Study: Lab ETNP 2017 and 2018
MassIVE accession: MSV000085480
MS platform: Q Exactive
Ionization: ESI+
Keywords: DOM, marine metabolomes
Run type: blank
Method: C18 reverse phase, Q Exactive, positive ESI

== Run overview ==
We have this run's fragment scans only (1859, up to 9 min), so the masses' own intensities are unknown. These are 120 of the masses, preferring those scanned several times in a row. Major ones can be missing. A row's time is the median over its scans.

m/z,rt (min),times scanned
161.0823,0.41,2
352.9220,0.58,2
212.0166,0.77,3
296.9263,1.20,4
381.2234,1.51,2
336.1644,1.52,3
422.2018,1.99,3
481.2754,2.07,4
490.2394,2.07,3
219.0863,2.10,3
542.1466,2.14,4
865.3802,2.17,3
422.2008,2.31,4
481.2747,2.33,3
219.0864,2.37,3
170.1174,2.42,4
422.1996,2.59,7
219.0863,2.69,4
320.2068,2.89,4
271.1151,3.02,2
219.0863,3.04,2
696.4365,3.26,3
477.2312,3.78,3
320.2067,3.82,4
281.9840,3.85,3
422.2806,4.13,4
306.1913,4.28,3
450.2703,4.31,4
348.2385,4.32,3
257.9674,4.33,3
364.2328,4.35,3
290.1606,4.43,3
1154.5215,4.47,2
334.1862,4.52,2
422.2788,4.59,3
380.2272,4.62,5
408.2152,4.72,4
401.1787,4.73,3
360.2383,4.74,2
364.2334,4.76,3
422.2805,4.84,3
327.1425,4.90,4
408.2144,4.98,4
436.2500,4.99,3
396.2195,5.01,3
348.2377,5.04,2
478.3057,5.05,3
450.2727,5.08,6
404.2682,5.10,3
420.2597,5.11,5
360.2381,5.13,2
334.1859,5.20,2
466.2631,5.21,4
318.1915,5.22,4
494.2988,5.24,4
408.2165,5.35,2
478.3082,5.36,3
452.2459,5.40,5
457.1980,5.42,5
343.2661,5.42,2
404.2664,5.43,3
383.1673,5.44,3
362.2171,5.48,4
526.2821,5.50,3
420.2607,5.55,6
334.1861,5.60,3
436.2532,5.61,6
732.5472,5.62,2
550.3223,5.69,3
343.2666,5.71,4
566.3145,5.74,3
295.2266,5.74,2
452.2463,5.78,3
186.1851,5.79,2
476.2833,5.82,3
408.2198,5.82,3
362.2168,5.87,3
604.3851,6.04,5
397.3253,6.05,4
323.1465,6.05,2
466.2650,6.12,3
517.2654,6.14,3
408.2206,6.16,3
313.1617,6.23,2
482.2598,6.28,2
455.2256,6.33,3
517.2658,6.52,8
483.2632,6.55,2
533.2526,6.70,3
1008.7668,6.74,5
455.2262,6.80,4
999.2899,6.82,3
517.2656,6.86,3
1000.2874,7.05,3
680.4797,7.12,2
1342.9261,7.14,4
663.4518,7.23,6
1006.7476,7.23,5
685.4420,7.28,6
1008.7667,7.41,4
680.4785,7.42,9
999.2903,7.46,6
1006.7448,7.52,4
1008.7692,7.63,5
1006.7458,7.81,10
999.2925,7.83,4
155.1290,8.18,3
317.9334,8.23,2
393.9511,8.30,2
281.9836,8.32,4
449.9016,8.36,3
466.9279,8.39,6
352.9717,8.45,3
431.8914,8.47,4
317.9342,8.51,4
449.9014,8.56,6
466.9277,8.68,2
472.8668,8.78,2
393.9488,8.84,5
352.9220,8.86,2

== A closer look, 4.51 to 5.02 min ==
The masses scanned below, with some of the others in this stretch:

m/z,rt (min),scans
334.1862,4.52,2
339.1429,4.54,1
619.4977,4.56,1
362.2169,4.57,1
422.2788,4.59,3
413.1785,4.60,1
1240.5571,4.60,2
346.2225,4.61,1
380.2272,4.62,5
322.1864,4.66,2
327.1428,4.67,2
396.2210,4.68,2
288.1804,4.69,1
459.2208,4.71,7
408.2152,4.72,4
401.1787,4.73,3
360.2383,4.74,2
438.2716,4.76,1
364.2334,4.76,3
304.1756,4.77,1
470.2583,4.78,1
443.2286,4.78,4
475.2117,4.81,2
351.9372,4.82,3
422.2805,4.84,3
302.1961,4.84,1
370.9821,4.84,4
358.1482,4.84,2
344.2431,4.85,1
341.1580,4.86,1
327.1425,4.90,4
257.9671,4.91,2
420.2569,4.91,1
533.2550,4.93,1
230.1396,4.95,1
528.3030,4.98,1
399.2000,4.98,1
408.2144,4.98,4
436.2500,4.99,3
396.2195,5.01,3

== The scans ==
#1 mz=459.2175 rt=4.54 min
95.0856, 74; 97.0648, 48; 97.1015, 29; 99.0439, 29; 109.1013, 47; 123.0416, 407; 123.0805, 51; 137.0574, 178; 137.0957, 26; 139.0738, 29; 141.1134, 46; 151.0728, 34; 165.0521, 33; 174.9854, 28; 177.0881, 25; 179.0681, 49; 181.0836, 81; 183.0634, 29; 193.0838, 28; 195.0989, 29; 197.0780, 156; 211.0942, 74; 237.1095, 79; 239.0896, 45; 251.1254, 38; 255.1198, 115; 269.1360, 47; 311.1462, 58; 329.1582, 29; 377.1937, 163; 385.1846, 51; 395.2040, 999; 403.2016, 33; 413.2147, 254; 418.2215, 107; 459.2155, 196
Fragments with one fitting formula: 95.0856 C7H11+.

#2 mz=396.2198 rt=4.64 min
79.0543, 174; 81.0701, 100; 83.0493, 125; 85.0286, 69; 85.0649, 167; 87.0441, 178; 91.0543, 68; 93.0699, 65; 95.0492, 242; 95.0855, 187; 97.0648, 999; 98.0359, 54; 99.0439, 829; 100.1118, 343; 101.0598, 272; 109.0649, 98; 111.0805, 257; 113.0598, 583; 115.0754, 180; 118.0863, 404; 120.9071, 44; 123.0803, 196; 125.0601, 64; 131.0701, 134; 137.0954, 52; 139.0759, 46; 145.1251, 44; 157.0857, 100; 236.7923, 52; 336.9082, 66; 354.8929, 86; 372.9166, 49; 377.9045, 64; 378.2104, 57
Level 4: C21H33NO4S | [M+H]+.
Peaks:
- 79.0543 = C6H7+
- 81.0701 = C6H9+
- 83.0493 = C5H7O+
- 85.0286 = C4H5O2+
- 85.0649 = C5H9O+
- 87.0441 = C4H7O2+
- 91.0543 = C7H7+
- 93.0699 = C7H9+
- 95.0492 = C6H7O+
- 95.0855 = C7H11+
- 97.0648 = C6H9O+
- 99.0439 = C5H7O2+
- 100.1118 = C6H14N+
- 101.0598 = C5H9O2+
- 109.0649 = C7H9O+
- 111.0805 = C7H11O+
- 113.0598 = C6H9O2+
- 115.0754 = C6H11O2+
- 118.0863 = C5H12NO2+
- 125.0601 = C7H9O2+
- 131.0701 = C6H11O3+
- 137.0954 = C9H13O+
- 139.0759 = C8H11O2+
- 157.0857 = C8H13O3+
- 378.2104 = C21H32NO3S+ (loss of H2O)

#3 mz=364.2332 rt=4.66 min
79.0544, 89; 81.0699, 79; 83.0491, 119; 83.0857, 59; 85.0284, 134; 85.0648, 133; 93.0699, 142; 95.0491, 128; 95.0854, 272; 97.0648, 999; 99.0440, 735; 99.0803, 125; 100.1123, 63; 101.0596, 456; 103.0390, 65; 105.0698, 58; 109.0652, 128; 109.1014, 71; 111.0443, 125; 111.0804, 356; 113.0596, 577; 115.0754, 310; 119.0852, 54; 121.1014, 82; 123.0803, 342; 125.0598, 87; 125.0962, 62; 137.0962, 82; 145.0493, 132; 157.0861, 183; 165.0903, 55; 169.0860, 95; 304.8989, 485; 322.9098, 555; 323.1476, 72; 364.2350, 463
C17H34NO7+; most likely C17H30O7 as [M+NH4]+. No structure assigned. (p = 0.90).
Peaks:
- 79.0544 = C6H7+
- 81.0699 = C6H9+
- 83.0491 = C5H7O+
- 83.0857 = C6H11+
- 85.0284 = C4H5O2+
- 85.0648 = C5H9O+
- 93.0699 = C7H9+
- 95.0491 = C6H7O+
- 95.0854 = C7H11+
- 97.0648 = C6H9O+
- 99.0440 = C5H7O2+
- 99.0803 = C6H11O+
- 101.0596 = C5H9O2+
- 103.0390 = C4H7O3+
- 105.0698 = C8H9+
- 109.0652 = C7H9O+
- 109.1014 = C8H13+
- 111.0443 = C6H7O2+
- 111.0804 = C7H11O+
- 113.0596 = C6H9O2+
- 115.0754 = C6H11O2+
- 119.0852 = C9H11+
- 121.1014 = C9H13+
- 125.0598 = C7H9O2+
- 125.0962 = C8H13O+
- 137.0962 = C9H13O+
- 145.0493 = C6H9O4+
- 157.0861 = C8H13O3+
- 165.0903 = C10H13O2+
- 169.0860 = C9H13O3+
- 364.2350 = precursor

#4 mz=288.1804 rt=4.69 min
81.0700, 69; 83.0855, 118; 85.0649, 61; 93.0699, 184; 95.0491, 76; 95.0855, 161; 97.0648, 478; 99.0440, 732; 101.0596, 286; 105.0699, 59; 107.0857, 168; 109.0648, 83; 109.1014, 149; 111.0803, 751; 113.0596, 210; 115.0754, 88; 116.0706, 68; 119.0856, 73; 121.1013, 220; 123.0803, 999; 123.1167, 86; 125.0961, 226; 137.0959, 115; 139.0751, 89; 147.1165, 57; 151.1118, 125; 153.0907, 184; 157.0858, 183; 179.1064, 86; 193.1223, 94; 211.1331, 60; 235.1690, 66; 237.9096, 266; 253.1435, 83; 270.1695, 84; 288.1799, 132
Ion formula C14H26NO5+; adduct and structure open. (p = 0.96).
Peaks:
- 81.0700 = C6H9+
- 83.0855 = C6H11+
- 85.0649 = C5H9O+
- 93.0699 = C7H9+
- 95.0491 = C6H7O+
- 95.0855 = C7H11+
- 97.0648 = C6H9O+
- 99.0440 = C5H7O2+
- 101.0596 = C5H9O2+
- 105.0699 = C8H9+
- 107.0857 = C8H11+
- 109.0648 = C7H9O+
- 109.1014 = C8H13+
- 111.0803 = C7H11O+
- 113.0596 = C6H9O2+
- 115.0754 = C6H11O2+
- 119.0856 = C9H11+
- 121.1013 = C9H13+
- 123.1167 = C9H15+
- 125.0961 = C8H13O+
- 137.0959 = C9H13O+
- 139.0751 = C8H11O2+
- 147.1165 = C11H15+
- 151.1118 = C10H15O+
- 153.0907 = C9H13O2+
- 157.0858 = C8H13O3+
- 179.1064 = C11H15O2+
- 193.1223 = C12H17O2+
- 211.1331 = C12H19O3+ (loss of C2H7NO2)
- 253.1435 = C14H21O4+ (loss of H2O + NH3)
- 270.1695 = C14H24NO4+ (loss of H2O)
- 288.1799 = precursor

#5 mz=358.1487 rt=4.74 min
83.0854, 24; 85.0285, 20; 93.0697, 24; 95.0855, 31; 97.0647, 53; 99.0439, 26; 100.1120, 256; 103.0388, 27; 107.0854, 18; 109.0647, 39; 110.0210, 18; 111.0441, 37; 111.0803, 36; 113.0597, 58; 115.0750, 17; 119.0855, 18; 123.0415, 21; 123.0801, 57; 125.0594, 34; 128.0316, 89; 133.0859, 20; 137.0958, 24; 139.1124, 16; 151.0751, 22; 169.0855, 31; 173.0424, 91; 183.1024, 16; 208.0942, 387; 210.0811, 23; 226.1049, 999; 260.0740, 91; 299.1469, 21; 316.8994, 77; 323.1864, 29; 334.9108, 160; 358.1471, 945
C14H25NNaO8+; most likely C14H25NO8 as [M+Na]+. No structure assigned. (p = 0.95).
Peaks:
- 97.0647 = C6H9O+
- 100.1120 = C6H14N+
- 113.0597 = C6H9O2+
- 128.0316 = C3H7NNaO3+
- 173.0424 = C5H10NaO5+
- 208.0942 = C9H15NNaO3+
- 226.1049 = C9H17NNaO4+
- 260.0740 = C8H15NNaO7+ (loss of C6H10O)
- 358.1471 = precursor

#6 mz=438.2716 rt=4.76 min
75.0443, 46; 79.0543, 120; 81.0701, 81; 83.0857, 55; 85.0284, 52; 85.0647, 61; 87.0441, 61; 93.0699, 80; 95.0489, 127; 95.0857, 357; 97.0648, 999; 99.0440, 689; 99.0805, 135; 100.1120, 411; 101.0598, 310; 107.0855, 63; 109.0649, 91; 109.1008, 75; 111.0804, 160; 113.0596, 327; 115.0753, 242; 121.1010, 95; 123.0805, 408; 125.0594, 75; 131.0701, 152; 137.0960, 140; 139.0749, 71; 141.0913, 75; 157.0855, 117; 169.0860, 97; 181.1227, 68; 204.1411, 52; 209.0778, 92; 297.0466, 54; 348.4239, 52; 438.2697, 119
Tentative composition C20H40NO9+. (p = 0.80).
Peaks:
- 75.0443 = C3H7O2+
- 79.0543 = C6H7+
- 81.0701 = C6H9+
- 83.0857 = C6H11+
- 85.0284 = C4H5O2+
- 85.0647 = C5H9O+
- 87.0441 = C4H7O2+
- 93.0699 = C7H9+
- 95.0489 = C6H7O+
- 95.0857 = C7H11+
- 97.0648 = C6H9O+
- 99.0440 = C5H7O2+
- 99.0805 = C6H11O+
- 101.0598 = C5H9O2+
- 107.0855 = C8H11+
- 109.0649 = C7H9O+
- 109.1008 = C8H13+
- 111.0804 = C7H11O+
- 113.0596 = C6H9O2+
- 115.0753 = C6H11O2+
- 121.1010 = C9H13+
- 125.0594 = C7H9O2+
- 131.0701 = C6H11O3+
- 137.0960 = C9H13O+
- 139.0749 = C8H11O2+
- 141.0913 = C8H13O2+
- 157.0855 = C8H13O3+
- 169.0860 = C9H13O3+
- 181.1227 = C11H17O2+
- 438.2697 = precursor

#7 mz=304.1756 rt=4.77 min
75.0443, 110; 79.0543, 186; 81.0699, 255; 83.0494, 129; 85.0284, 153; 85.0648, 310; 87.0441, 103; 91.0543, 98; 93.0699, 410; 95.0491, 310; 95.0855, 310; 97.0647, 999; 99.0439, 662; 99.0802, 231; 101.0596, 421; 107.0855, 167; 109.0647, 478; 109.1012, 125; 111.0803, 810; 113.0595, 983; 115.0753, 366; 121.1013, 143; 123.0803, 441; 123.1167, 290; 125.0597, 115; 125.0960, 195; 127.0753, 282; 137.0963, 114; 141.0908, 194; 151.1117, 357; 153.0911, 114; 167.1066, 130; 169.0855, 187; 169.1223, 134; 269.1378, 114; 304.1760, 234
Ion formula C14H26NO6+; adduct and structure open. (p = 0.93).
Peaks:
- 75.0443 = C3H7O2+
- 79.0543 = C6H7+
- 81.0699 = C6H9+
- 83.0494 = C5H7O+
- 85.0284 = C4H5O2+
- 85.0648 = C5H9O+
- 87.0441 = C4H7O2+
- 91.0543 = C7H7+
- 93.0699 = C7H9+
- 95.0491 = C6H7O+
- 95.0855 = C7H11+
- 97.0647 = C6H9O+
- 99.0439 = C5H7O2+
- 99.0802 = C6H11O+
- 101.0596 = C5H9O2+
- 107.0855 = C8H11+
- 109.0647 = C7H9O+
- 109.1012 = C8H13+
- 111.0803 = C7H11O+
- 113.0595 = C6H9O2+
- 115.0753 = C6H11O2+
- 121.1013 = C9H13+
- 123.1167 = C9H15+
- 125.0597 = C7H9O2+
- 125.0960 = C8H13O+
- 127.0753 = C7H11O2+
- 137.0963 = C9H13O+
- 141.0908 = C8H13O2+
- 151.1117 = C10H15O+
- 153.0911 = C9H13O2+
- 167.1066 = C10H15O2+
- 169.0855 = C9H13O3+
- 169.1223 = C10H17O2+
- 269.1378 = C14H21O5+ (loss of H2O + NH3)
- 304.1760 = precursor

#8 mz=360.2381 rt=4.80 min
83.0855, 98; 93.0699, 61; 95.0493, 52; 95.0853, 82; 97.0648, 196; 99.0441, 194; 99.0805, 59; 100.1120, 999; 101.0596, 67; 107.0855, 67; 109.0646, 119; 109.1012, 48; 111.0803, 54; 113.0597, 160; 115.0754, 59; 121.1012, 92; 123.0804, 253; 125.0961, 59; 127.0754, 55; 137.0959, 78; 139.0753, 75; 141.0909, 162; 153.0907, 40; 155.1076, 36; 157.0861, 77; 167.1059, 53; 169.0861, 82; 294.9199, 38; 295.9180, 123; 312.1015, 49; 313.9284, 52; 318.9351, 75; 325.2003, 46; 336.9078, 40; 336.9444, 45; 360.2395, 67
Formula candidates: C18H34NO6+ 0.77. If C18H34NO6+: fragment formulas: 325.2003 C18H29O5+, 169.0861 C9H13O3+, 167.1059 C10H15O2+, 157.0861 C8H13O3+, 141.0909 C8H13O2+, 139.0753 C8H11O2+, 137.0959 C9H13O+, 127.0754 C7H11O2+, 125.0961 C8H13O+, 121.1012 C9H13+, 115.0754 C6H11O2+, 113.0597 C6H9O2+, 111.0803 C7H11O+, 109.1012 C8H13+, 109.0646 C7H9O+, 107.0855 C8H11+, 101.0596 C5H9O2+, 100.1120 C6H14N+, 99.0805 C6H11O+, 99.0441 C5H7O2+, 97.0648 C6H9O+, 95.0853 C7H11+, 95.0493 C6H7O+, 93.0699 C7H9+, 83.0855 C6H11+.

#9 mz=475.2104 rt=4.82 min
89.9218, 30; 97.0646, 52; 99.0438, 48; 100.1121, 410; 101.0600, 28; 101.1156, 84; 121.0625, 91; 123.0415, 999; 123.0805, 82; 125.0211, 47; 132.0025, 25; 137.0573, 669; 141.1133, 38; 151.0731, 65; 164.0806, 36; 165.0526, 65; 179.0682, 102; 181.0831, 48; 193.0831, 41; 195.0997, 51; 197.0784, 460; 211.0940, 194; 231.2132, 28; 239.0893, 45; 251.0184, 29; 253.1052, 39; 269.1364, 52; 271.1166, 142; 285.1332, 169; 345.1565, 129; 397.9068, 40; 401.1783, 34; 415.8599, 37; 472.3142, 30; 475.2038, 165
Fragments with one fitting formula: 100.1121 C6H14N+, 97.0646 C6H9O+.

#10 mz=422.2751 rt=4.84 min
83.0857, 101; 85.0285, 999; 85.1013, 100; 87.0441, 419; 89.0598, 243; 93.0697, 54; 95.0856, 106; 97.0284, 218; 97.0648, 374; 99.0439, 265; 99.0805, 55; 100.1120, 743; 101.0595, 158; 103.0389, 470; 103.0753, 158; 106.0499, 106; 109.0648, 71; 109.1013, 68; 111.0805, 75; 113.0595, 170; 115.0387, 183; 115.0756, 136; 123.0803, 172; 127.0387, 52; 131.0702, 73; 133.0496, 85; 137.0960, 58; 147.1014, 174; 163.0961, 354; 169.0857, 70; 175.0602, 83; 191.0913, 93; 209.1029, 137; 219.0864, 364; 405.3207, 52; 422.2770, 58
Formula candidates: C20H40NO8+ 0.86. If C20H40NO8+: peaks explained: 219.0864 C9H15O6+, 209.1029 C8H17O6+, 191.0913 C8H15O5+, 175.0602 C7H11O5+, 169.0857 C9H13O3+, 163.0961 C7H15O4+, 147.1014 C7H15O3+, 137.0960 C9H13O+, 133.0496 C5H9O4+, 131.0702 C6H11O3+, 127.0387 C6H7O3+, 115.0756 C6H11O2+, 115.0387 C5H7O3+, 113.0595 C6H9O2+, 111.0805 C7H11O+, 109.1013 C8H13+, 109.0648 C7H9O+, 103.0753 C5H11O2+, 103.0389 C4H7O3+, 101.0595 C5H9O2+, 99.0805 C6H11O+, 99.0439 C5H7O2+, 97.0648 C6H9O+, 97.0284 C5H5O2+, 95.0856 C7H11+, 93.0697 C7H9+, 89.0598 C4H9O2+, 87.0441 C4H7O2+, 85.1013 C6H13+, 85.0285 C4H5O2+, 83.0857 C6H11+.

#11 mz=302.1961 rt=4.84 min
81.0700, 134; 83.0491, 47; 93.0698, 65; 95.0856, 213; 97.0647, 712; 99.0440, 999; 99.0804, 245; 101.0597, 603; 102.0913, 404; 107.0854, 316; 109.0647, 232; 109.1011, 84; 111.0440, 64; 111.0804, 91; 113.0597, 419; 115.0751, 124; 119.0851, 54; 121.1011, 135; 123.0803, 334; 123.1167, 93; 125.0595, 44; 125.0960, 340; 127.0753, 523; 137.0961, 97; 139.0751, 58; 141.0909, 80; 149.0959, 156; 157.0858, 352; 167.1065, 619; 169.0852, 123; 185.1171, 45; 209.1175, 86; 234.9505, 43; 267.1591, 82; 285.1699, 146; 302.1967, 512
Ion formula C15H28NO5+; adduct and structure open. (p = 0.98).
Peaks:
- 81.0700 = C6H9+
- 83.0491 = C5H7O+
- 93.0698 = C7H9+
- 95.0856 = C7H11+
- 97.0647 = C6H9O+
- 99.0440 = C5H7O2+
- 99.0804 = C6H11O+
- 101.0597 = C5H9O2+
- 107.0854 = C8H11+
- 109.0647 = C7H9O+
- 109.1011 = C8H13+
- 111.0440 = C6H7O2+
- 111.0804 = C7H11O+
- 113.0597 = C6H9O2+
- 115.0751 = C6H11O2+
- 119.0851 = C9H11+
- 121.1011 = C9H13+
- 123.1167 = C9H15+
- 125.0595 = C7H9O2+
- 125.0960 = C8H13O+
- 127.0753 = C7H11O2+
- 137.0961 = C9H13O+
- 139.0751 = C8H11O2+
- 141.0909 = C8H13O2+
- 149.0959 = C10H13O+
- 157.0858 = C8H13O3+
- 167.1065 = C10H15O2+
- 169.0852 = C9H13O3+
- 185.1171 = C10H17O3+
- 209.1175 = C12H17O3+
- 267.1591 = C15H23O4+ (loss of H2O + NH3)
- 285.1699 = C15H25O5+ (loss of NH3)
- 302.1967 = precursor

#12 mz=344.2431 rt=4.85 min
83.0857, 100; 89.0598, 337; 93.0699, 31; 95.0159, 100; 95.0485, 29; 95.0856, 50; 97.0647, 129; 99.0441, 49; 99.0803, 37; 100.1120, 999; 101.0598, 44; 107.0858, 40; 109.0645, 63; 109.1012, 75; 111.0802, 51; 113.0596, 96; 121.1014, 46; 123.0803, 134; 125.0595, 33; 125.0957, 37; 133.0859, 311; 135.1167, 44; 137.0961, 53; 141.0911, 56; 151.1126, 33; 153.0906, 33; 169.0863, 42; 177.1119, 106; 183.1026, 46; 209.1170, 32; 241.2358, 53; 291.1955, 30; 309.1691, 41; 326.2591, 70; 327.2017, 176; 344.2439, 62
Ion formula C18H34NO5+; adduct and structure open. (p = 0.90).
Peaks:
- 83.0857 = C6H11+
- 95.0856 = C7H11+
- 97.0647 = C6H9O+
- 99.0441 = C5H7O2+
- 100.1120 = C6H14N+
- 101.0598 = C5H9O2+
- 109.0645 = C7H9O+
- 109.1012 = C8H13+
- 111.0802 = C7H11O+
- 113.0596 = C6H9O2+
- 121.1014 = C9H13+
- 135.1167 = C10H15+
- 137.0961 = C9H13O+
- 141.0911 = C8H13O2+
- 169.0863 = C9H13O3+
- 183.1026 = C10H15O3+
- 344.2439 = precursor

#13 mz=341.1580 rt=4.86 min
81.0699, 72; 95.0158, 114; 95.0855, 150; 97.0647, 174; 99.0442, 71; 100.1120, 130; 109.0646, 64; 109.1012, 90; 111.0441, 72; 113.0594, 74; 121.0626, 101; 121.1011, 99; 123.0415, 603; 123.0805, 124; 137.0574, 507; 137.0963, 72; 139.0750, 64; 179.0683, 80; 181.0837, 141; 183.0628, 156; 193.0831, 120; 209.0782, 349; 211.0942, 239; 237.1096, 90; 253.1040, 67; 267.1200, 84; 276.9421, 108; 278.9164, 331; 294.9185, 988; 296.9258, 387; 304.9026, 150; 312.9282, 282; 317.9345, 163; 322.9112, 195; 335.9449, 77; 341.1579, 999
Tentative composition C15H26NaO7+. This scan alone may not settle the call.

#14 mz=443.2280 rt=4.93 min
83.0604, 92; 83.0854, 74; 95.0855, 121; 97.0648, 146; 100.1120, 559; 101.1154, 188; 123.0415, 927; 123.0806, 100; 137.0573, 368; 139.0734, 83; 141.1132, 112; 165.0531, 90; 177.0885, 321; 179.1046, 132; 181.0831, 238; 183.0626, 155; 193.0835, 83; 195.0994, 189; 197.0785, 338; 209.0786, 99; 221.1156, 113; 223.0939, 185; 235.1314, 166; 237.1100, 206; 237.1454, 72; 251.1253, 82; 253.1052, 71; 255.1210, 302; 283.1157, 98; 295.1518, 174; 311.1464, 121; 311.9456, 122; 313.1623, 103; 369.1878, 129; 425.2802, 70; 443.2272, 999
Fragments with one fitting formula: 141.1132 C6H13N4+, 100.1120 C6H14N+, 97.0648 C6H9O+, 95.0855 C7H11+, 83.0854 C6H11+, 83.0604 C4H7N2+.

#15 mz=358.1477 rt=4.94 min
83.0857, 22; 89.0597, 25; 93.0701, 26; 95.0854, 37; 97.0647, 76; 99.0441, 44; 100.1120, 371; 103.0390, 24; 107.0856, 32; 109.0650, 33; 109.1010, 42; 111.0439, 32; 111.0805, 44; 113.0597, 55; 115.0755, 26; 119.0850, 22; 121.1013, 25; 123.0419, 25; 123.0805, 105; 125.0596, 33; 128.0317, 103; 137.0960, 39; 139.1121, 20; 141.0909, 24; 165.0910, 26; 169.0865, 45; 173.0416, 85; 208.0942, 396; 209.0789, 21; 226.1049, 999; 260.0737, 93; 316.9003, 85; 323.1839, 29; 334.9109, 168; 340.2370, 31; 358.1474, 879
C14H25NNaO8+; most likely C14H25NO8 as [M+Na]+. No structure assigned. (p = 0.95).
Peaks:
- 97.0647 = C6H9O+
- 99.0441 = C5H7O2+
- 100.1120 = C6H14N+
- 109.1010 = C8H13+
- 111.0805 = C7H11O+
- 113.0597 = C6H9O2+
- 128.0317 = C3H7NNaO3+
- 169.0865 = C9H13O3+
- 173.0416 = C5H10NaO5+
- 208.0942 = C9H15NNaO3+
- 226.1049 = C9H17NNaO4+
- 260.0737 = C8H15NNaO7+ (loss of C6H10O)
- 358.1474 = precursor

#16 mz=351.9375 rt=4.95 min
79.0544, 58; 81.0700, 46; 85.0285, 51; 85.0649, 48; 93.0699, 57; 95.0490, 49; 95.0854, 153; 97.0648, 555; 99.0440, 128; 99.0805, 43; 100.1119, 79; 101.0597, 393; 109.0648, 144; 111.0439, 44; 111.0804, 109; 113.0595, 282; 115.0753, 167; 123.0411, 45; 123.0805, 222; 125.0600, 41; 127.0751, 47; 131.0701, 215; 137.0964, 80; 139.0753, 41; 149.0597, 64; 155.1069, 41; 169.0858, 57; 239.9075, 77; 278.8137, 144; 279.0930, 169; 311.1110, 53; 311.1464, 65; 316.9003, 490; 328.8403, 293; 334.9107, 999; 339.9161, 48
Losses from the precursor: NH3 to 334.9107, H2O + NH3 to 316.9003. Formula candidates: C7H9KNO9P2+ 0.95. The first would be C7H9NO9P2 as [M+K]+. If C7H9KNO9P2+: assigned ions: 334.9107 C7H6KO9P2+, 316.9003 C7H4KO8P2+, 125.0600 C7H9O2+, 113.0595 C6H9O2+, 111.0439 C6H7O2+, 109.0648 C7H9O+, 101.0597 C5H9O2+, 99.0440 C5H7O2+, 97.0648 C6H9O+, 95.0490 C6H7O+, 93.0699 C7H9+, 85.0649 C5H9O+, 85.0285 C4H5O2+, 81.0700 C6H9+, 79.0544 C6H7+.

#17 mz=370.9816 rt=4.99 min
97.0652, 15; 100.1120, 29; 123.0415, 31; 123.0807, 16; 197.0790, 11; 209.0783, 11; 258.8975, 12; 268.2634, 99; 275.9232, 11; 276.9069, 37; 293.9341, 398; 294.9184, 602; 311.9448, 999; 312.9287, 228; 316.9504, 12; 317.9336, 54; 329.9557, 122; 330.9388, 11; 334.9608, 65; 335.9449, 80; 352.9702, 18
Likely inorganic or metal-containing ion. (p = 0.80)

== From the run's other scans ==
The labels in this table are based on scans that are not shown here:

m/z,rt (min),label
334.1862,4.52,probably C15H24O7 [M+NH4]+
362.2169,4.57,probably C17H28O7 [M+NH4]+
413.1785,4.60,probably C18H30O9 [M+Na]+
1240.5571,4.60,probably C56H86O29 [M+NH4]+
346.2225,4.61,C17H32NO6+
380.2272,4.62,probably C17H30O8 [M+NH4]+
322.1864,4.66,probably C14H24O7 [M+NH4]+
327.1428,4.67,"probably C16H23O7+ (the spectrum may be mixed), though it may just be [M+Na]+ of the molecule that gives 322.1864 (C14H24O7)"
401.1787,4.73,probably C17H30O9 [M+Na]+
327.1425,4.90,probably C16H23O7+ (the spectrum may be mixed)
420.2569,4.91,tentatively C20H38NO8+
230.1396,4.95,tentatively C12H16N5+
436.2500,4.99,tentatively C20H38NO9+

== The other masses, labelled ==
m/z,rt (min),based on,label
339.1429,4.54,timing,probably [M+Na]+ of the molecule that gives 334.1862 (C15H24O7)
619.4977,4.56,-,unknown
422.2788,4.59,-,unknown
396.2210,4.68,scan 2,probably C21H33NO4S [M+H]+
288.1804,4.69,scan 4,C14H26NO5+
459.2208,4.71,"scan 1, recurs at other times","unknown (perhaps background, or a peak's tail)"
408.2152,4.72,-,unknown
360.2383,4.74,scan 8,unknown
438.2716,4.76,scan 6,tentatively C20H40NO9+
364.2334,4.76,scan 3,probably C17H30O7 [M+NH4]+
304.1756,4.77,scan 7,C14H26NO6+
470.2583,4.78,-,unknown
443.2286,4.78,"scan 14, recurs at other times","unknown (perhaps background, or a peak's tail)"
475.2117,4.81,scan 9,unknown
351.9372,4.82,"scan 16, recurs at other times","unknown (perhaps background, or a peak's tail)"
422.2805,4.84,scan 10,unknown
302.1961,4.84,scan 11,C15H28NO5+
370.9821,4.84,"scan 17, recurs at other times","probably an inorganic or metal-containing ion (perhaps background, or a peak's tail)"
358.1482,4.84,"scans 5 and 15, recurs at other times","probably C14H25NO8 [M+Na]+ (perhaps background, or a peak's tail)"
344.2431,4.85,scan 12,C18H34NO5+
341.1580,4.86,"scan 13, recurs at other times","tentatively C15H26NaO7+ (perhaps background, or a peak's tail)"
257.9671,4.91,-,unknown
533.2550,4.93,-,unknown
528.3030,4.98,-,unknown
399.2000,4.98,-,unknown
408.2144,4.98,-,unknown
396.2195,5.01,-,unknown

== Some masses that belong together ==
- At 4.52 min, 2 masses probably come from one molecule, C15H24O7: 334.1862 [M+NH4]+ and 339.1429 [M+Na]+.